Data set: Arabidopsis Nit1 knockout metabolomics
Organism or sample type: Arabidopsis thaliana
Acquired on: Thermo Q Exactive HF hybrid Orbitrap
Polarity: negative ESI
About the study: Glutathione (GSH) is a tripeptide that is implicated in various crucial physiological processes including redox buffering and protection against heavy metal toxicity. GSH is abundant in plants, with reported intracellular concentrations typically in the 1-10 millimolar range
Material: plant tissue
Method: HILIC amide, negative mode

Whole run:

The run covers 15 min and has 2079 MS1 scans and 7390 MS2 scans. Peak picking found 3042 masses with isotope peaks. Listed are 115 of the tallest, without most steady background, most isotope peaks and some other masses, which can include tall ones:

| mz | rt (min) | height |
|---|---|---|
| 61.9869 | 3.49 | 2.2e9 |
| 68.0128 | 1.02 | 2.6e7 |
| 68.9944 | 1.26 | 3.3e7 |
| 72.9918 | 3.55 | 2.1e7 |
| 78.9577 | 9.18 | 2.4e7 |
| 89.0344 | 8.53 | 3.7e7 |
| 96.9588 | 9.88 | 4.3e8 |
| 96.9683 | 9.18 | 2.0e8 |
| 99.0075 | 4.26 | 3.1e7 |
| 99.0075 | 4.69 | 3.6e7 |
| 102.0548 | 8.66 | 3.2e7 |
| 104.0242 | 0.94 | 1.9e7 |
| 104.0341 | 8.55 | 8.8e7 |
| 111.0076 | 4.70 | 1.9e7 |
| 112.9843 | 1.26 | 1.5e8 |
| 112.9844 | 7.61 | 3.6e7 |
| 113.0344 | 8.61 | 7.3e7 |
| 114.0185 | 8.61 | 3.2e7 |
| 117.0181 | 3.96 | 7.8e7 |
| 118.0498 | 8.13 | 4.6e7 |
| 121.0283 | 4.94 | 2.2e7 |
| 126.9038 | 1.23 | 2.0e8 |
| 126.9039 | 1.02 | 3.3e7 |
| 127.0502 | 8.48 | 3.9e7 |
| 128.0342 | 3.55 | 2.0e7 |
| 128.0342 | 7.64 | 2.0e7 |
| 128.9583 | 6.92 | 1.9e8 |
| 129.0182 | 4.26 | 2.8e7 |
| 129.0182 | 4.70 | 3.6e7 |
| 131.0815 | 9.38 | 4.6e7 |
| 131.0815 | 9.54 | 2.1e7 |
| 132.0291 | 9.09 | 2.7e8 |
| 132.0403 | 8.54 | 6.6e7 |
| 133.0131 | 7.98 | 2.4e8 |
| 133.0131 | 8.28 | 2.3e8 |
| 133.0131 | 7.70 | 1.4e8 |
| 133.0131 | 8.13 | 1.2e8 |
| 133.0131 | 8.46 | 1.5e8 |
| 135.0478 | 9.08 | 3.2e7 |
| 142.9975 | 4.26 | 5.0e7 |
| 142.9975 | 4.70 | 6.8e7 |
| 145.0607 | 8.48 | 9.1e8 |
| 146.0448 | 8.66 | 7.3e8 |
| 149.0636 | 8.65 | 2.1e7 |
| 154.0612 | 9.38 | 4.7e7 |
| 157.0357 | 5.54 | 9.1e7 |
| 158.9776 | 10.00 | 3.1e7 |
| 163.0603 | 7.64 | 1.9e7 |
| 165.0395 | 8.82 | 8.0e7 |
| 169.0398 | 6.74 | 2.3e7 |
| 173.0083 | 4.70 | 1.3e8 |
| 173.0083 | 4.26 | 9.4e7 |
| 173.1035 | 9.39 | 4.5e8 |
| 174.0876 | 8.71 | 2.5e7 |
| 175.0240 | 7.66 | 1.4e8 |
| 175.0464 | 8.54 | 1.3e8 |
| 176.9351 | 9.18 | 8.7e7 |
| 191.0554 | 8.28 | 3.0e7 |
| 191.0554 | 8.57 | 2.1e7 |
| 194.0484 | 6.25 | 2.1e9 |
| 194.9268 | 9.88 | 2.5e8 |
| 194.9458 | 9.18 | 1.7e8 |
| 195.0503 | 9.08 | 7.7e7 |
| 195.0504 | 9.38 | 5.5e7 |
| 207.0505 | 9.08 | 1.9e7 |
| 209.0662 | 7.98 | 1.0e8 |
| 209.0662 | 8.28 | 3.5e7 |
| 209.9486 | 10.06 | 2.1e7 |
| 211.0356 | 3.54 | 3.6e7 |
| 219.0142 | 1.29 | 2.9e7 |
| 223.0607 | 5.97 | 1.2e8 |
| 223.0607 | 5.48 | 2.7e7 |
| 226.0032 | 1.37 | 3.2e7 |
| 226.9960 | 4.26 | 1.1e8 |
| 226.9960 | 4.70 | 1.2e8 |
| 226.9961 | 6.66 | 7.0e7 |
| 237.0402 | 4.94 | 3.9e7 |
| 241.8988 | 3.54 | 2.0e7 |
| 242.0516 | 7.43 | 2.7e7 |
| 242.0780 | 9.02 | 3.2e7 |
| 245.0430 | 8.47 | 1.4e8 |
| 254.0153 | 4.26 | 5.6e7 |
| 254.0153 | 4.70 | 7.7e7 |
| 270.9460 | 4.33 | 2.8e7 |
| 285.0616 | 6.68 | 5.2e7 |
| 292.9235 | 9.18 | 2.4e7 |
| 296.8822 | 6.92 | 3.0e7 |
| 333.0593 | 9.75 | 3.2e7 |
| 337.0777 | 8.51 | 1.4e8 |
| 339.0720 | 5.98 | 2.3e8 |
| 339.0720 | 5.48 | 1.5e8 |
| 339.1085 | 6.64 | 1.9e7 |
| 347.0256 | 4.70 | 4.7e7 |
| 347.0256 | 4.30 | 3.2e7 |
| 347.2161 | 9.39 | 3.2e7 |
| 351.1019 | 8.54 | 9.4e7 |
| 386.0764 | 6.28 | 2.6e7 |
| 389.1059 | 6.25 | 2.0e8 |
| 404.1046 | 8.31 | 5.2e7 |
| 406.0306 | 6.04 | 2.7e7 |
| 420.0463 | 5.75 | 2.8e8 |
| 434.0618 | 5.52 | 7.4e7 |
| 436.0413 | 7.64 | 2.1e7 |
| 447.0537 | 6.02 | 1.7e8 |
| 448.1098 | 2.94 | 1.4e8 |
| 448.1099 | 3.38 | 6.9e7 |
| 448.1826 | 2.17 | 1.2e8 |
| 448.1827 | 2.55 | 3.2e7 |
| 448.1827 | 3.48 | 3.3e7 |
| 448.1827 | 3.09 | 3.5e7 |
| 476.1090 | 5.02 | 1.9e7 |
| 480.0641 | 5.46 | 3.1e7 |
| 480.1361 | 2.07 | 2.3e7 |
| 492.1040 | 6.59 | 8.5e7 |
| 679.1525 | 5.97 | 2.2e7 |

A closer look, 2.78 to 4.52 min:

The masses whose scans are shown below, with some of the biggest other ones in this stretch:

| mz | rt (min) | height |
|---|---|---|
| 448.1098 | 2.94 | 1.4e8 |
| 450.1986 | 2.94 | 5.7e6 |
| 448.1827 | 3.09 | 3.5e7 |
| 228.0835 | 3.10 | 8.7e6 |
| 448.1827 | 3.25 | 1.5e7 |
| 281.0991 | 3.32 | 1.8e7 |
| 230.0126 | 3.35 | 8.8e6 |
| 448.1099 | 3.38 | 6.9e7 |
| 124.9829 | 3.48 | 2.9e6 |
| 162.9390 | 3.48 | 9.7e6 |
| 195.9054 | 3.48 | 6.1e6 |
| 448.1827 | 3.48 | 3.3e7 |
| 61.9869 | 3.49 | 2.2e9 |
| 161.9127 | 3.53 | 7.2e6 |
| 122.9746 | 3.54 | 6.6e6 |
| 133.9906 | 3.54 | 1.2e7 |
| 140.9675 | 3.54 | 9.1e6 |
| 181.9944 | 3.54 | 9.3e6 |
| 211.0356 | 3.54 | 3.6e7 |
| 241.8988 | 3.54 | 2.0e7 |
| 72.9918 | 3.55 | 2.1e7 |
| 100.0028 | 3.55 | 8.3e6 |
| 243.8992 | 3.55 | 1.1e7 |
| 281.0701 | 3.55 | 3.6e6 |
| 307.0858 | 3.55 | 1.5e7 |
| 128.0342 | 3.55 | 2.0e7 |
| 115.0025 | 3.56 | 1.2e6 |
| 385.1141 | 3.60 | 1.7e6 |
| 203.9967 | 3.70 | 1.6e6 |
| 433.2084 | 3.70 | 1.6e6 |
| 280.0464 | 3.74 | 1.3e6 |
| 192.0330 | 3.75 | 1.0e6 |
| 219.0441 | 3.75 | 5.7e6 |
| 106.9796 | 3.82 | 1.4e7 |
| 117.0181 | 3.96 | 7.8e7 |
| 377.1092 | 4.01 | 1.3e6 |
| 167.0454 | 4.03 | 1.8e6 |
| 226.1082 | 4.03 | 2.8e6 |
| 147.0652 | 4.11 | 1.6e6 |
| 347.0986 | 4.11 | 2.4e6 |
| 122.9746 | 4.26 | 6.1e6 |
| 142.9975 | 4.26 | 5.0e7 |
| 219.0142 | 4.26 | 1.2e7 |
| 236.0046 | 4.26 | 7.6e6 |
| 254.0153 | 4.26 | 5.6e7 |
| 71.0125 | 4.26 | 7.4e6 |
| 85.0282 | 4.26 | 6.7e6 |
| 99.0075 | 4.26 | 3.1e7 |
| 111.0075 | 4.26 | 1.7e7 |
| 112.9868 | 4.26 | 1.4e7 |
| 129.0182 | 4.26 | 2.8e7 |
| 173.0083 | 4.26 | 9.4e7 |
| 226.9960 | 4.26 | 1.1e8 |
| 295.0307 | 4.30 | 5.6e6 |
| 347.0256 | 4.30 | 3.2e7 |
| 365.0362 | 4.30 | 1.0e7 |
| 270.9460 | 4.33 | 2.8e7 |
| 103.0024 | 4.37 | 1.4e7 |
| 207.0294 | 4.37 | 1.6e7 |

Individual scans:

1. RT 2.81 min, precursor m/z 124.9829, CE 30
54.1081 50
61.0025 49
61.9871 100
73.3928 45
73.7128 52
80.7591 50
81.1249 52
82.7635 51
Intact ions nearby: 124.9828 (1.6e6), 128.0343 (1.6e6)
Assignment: Likely inorganic or metal-containing ion. A better scan would help confirm this. Confidence 0.78.

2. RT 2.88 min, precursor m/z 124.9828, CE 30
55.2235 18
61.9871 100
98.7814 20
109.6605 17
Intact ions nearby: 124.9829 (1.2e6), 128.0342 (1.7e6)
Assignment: Likely inorganic or metal-containing ion. A better scan would help confirm this. Confidence 0.78.

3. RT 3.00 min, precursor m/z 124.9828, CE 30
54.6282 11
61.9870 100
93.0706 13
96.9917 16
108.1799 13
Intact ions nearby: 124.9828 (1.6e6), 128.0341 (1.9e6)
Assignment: Likely inorganic or metal-containing ion. A better scan would help confirm this. Confidence 0.78.

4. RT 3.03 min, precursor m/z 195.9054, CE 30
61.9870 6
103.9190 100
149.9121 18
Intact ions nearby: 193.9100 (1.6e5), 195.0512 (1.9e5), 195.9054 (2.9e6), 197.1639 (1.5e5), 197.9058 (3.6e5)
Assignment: Likely inorganic or metal-containing ion. Confidence 0.80.

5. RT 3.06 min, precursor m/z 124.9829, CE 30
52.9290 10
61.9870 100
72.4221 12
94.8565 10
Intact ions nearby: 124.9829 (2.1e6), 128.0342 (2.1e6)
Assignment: Likely inorganic or metal-containing ion. A better scan would help confirm this. Confidence 0.78.

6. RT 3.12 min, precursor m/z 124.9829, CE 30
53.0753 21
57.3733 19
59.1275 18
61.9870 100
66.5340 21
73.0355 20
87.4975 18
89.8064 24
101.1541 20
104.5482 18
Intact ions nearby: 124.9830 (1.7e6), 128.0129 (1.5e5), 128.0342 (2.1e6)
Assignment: Likely inorganic or metal-containing ion. A better scan would help confirm this. Confidence 0.78.

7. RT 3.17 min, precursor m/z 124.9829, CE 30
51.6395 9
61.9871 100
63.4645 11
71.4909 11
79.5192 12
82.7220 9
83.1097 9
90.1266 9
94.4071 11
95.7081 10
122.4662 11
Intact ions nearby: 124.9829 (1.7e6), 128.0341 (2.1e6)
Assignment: Likely inorganic or metal-containing ion. A better scan would help confirm this. Confidence 0.78.

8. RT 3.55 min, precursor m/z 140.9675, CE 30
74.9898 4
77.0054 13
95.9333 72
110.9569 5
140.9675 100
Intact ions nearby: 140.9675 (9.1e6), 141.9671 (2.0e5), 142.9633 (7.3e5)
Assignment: Likely inorganic or metal-containing ion. Confidence 0.80.

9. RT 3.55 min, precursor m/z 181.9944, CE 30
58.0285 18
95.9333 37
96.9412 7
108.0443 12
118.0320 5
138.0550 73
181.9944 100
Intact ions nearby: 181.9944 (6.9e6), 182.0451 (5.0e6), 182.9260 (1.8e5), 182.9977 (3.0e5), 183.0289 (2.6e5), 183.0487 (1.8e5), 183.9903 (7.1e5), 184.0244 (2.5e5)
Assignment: Tentative composition C4H8NO3S2-.

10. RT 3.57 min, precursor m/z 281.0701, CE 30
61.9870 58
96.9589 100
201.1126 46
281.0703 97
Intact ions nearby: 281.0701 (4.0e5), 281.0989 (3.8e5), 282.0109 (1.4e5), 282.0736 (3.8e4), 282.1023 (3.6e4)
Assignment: Ion formula C10H17O7S-; adduct and structure open. Confidence 0.97.
Peaks: 96.9589 = HO4S-; 201.1126 = C10H17O4-; 281.0703 = precursor

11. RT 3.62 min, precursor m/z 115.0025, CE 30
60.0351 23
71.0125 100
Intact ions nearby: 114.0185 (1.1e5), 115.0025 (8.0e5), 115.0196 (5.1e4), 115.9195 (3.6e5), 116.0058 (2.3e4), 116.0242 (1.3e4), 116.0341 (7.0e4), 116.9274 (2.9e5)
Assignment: Tentatively Fumaric acid, O=C(O)C=CC(=O)O (C4H4O4, [M-H]-). A better scan would help confirm this. Confidence 0.62.
Peaks: 71.0125 = C3H3O2-
Structure candidates for C4H4O4 [M-H]-, most likely first: Fumaric acid, O=C(O)C=CC(=O)O 0.62; not listed 0.38

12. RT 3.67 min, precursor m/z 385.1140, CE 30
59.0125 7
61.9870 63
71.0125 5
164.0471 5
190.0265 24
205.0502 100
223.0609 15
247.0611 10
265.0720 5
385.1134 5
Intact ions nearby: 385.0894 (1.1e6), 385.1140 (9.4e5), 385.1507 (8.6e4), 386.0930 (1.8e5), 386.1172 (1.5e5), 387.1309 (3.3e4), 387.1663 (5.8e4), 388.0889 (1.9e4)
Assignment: Ion formula C17H21O10-; adduct and structure open. Confidence 1.00. Class: Cinnamic acids and derivatives.
Peaks: 59.0125 = C2H3O2-; 71.0125 = C3H3O2-; 205.0502 = C11H9O4-; 223.0609 = C11H11O5-; 247.0611 = C13H11O5-; 385.1134 = precursor

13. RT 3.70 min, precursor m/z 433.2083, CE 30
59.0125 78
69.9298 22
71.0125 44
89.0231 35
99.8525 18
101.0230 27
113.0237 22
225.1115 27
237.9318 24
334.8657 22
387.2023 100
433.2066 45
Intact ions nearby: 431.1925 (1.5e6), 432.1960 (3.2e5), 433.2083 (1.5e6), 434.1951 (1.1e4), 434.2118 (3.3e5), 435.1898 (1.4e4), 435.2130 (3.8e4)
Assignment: Ion formula C20H33O10-; adduct and structure open. Confidence 0.98.
Peaks: 59.0125 = C2H3O2-; 71.0125 = C3H3O2-; 89.0231 = C3H5O3-; 101.0230 = C4H5O3-; 113.0237 = C5H5O3-; 225.1115 = C12H17O4-; 387.2023 = C19H31O8-; 433.2066 = precursor

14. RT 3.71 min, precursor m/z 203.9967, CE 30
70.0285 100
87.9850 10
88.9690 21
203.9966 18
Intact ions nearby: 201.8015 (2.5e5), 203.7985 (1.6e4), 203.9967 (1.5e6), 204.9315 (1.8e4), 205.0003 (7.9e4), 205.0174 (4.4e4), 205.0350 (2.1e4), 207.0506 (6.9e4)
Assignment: Ion C6H6NO5S-, likely [M-H]- of C6H7NO5S; structure open. Confidence 0.98. Class: Carboxylic acids and derivatives.
Peaks: 70.0285 = C3H4NO-; 87.9850 = C2H2NOS-; 88.9690 = C2HO2S-; 203.9966 = precursor

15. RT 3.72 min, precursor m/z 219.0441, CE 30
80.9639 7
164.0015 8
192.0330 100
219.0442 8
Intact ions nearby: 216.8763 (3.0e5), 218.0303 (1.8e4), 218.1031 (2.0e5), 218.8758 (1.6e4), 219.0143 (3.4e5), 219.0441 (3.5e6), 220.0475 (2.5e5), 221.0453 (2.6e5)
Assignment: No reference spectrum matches. Ranked ion formulas (unconfirmed): C7H11N2O4S- 0.83. If right, neutral C7H12N2O4S, [M-H]-. If C7H11N2O4S-: assigned product ions: 192.0330 C6H10NO4S-, 164.0015 C4H6NO4S-, 80.9639 HO3S-. Mass differences fit HCN to 192.0330.

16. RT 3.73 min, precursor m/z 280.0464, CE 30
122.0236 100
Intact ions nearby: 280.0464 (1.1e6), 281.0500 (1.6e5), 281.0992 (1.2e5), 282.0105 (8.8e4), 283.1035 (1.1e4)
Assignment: Ion C12H10NO7-, likely [M-H]- of C12H11NO7; structure open. Confidence 0.83. Class: Pyridines and derivatives.
Peaks: 122.0236 = C6H4NO2-
Structure candidates for C12H11NO7 [M-H]-, most likely first: O=C1OC(C(O)COC(=O)c2cccnc2)C(O)=C1O 0.46; O=C1OC(C(O)CO)C(OC(=O)c2cccnc2)=C1O 0.24; not listed 0.30

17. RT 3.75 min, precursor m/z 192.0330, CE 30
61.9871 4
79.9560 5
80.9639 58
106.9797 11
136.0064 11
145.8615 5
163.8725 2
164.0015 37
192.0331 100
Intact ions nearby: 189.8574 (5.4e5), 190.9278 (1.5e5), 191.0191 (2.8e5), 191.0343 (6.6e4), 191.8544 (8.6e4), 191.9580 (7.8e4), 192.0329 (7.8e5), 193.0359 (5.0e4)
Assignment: Likely inorganic or metal-containing ion. Confidence 0.80.

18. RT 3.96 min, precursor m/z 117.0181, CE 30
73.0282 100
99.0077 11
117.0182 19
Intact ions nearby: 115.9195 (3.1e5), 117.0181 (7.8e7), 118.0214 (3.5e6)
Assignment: Ion formula C4H5O4-; adduct and structure open. Confidence 1.00.
Peaks: 73.0282 = C3H5O2-; 99.0077 = C4H3O3-; 117.0182 = precursor

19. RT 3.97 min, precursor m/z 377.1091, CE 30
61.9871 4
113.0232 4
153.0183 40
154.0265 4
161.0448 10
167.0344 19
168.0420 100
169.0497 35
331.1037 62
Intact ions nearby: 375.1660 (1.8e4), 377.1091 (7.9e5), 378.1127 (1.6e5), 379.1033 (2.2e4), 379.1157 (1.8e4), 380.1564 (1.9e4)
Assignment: Ion formula C15H21O11-; adduct and structure open. Confidence 1.00. Class: Organooxygen compounds.
Peaks: 113.0232 = C5H5O3-; 153.0183 = C7H5O4-; 161.0448 = C6H9O5-; 167.0344 = C8H7O4-; 169.0497 = C8H9O4-

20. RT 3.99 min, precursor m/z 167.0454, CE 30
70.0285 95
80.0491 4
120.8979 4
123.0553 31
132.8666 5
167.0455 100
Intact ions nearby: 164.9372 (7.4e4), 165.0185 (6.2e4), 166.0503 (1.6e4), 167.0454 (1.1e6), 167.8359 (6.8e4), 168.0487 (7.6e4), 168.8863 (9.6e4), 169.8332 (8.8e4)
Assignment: Ion C7H7N2O3-, likely [M-H]- of C7H8N2O3; structure open. Confidence 0.90.
Peaks: 70.0285 = C3H4NO-; 80.0491 = C5H6N-; 123.0553 = C6H7N2O-; 167.0455 = precursor
Structure candidates for C7H8N2O3 [M-H]-, most likely first: 4-(2-cyanoethylamino)-4-oxobut-2-enoic acid, N#CCCNC(=O)C=CC(=O)O 0.21; N-(prop-2-enoylcarbamoyl)prop-2-enamide, C=CC(=O)NC(=O)NC(=O)C=C 0.05; not listed 0.74

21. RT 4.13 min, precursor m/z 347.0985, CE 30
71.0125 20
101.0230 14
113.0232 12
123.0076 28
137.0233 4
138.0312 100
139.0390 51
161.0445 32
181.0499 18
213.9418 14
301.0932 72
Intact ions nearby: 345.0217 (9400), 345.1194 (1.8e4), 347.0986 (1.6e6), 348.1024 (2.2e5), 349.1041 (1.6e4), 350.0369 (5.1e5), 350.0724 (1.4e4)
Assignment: Ion formula C14H19O10-; adduct and structure open. Confidence 1.00. Class: Organooxygen compounds.
Peaks: 71.0125 = C3H3O2-; 101.0230 = C4H5O3-; 113.0232 = C5H5O3-; 137.0233 = C7H5O3-; 139.0390 = C7H7O3-; 161.0445 = C6H9O5-; 181.0499 = C9H9O4-

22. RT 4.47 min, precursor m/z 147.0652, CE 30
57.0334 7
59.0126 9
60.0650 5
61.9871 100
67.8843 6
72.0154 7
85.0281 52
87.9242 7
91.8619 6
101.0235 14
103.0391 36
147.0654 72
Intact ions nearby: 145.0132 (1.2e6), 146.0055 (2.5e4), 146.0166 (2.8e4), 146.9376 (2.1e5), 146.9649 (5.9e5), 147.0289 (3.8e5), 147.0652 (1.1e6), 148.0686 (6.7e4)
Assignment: Ion formula C6H11O4-; adduct and structure open. Confidence 1.00. The spectrum may be mixed.
Peaks: 57.0334 = C3H5O-; 59.0126 = C2H3O2-; 85.0281 = C4H5O2-; 101.0235 = C4H5O3-; 103.0391 = C4H7O3-; 147.0654 = precursor

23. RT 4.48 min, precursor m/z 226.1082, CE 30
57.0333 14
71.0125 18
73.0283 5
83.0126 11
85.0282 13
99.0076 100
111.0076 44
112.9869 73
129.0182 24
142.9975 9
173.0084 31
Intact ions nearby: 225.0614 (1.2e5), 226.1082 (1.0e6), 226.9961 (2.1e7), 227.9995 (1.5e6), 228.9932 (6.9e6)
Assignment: Ion formula C11H16NO4-; adduct and structure open. A better scan would help confirm this. Confidence 0.90.
Peaks: 57.0333 = C3H5O-; 71.0125 = C3H3O2-; 73.0283 = C3H5O2-; 83.0126 = C4H3O2-; 85.0282 = C4H5O2-; 99.0076 = C4H3O3-; 111.0076 = C5H3O3-; 112.9869 = C4HO4-; 129.0182 = C5H5O4-

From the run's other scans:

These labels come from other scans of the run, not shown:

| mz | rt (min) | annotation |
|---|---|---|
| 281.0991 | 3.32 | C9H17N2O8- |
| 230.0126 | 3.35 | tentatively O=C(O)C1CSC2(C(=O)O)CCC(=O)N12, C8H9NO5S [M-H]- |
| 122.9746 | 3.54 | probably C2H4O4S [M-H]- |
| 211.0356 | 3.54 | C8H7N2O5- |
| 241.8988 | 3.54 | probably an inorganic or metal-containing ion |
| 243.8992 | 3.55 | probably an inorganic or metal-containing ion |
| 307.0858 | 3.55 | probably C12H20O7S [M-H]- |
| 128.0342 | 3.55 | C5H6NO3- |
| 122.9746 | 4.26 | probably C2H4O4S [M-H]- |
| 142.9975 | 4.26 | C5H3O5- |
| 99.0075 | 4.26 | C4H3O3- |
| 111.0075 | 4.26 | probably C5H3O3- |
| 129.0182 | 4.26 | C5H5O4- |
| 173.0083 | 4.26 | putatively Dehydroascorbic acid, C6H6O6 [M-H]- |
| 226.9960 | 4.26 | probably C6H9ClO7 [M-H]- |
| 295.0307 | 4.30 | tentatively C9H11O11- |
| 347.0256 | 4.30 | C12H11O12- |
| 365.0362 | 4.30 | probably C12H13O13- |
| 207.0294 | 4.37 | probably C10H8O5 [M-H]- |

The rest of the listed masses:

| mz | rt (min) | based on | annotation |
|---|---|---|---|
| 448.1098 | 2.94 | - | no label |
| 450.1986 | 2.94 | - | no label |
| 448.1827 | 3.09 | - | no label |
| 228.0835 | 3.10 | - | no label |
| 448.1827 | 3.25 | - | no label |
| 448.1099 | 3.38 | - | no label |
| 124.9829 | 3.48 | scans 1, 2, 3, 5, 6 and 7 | probably an inorganic or metal-containing ion |
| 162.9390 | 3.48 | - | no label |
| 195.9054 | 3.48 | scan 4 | probably an inorganic or metal-containing ion |
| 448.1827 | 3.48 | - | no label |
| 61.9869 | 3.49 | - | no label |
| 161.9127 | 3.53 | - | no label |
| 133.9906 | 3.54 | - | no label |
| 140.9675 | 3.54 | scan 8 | probably an inorganic or metal-containing ion |
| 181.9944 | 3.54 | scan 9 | tentatively C4H8NO3S2- |
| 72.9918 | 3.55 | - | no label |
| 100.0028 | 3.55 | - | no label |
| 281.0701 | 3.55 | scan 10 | C10H17O7S- |
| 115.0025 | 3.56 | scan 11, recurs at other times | tentatively Fumaric acid, C4H4O4 [M-H]- (perhaps background, or a peak's tail) |
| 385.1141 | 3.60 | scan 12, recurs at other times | C17H21O10- (perhaps background, or a peak's tail) |
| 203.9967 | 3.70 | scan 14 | probably C6H7NO5S [M-H]- |
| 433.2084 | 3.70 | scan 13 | C20H33O10- |
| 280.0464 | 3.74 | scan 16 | probably C12H11NO7 [M-H]- |
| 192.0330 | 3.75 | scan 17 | probably an inorganic or metal-containing ion |
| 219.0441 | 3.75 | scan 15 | no label |
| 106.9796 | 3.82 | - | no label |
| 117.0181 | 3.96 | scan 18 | C4H5O4- |
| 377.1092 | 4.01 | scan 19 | C15H21O11- |
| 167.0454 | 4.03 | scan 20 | probably C7H8N2O3 [M-H]- |
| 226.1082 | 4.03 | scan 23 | probably C11H16NO4- |
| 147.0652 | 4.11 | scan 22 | C6H11O4- (the spectrum may be mixed) |
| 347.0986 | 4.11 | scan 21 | C14H19O10- |
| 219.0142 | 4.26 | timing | probably [M+HCOO]- of the molecule that gives 173.0083 (putatively Dehydroascorbic acid) |
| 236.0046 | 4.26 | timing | probably [M+NO3]- of the molecule that gives 173.0083 (putatively Dehydroascorbic acid) |
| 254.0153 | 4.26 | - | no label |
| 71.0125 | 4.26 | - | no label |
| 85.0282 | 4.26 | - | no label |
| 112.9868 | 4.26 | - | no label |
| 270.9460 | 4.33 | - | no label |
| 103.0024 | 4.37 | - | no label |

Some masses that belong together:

- At 4.26 min, 3 masses probably come from one molecule, putatively Dehydroascorbic acid (C6H6O6): 173.0083 [M-H]-, 219.0142 [M+HCOO]- and 236.0046 [M+NO3]-.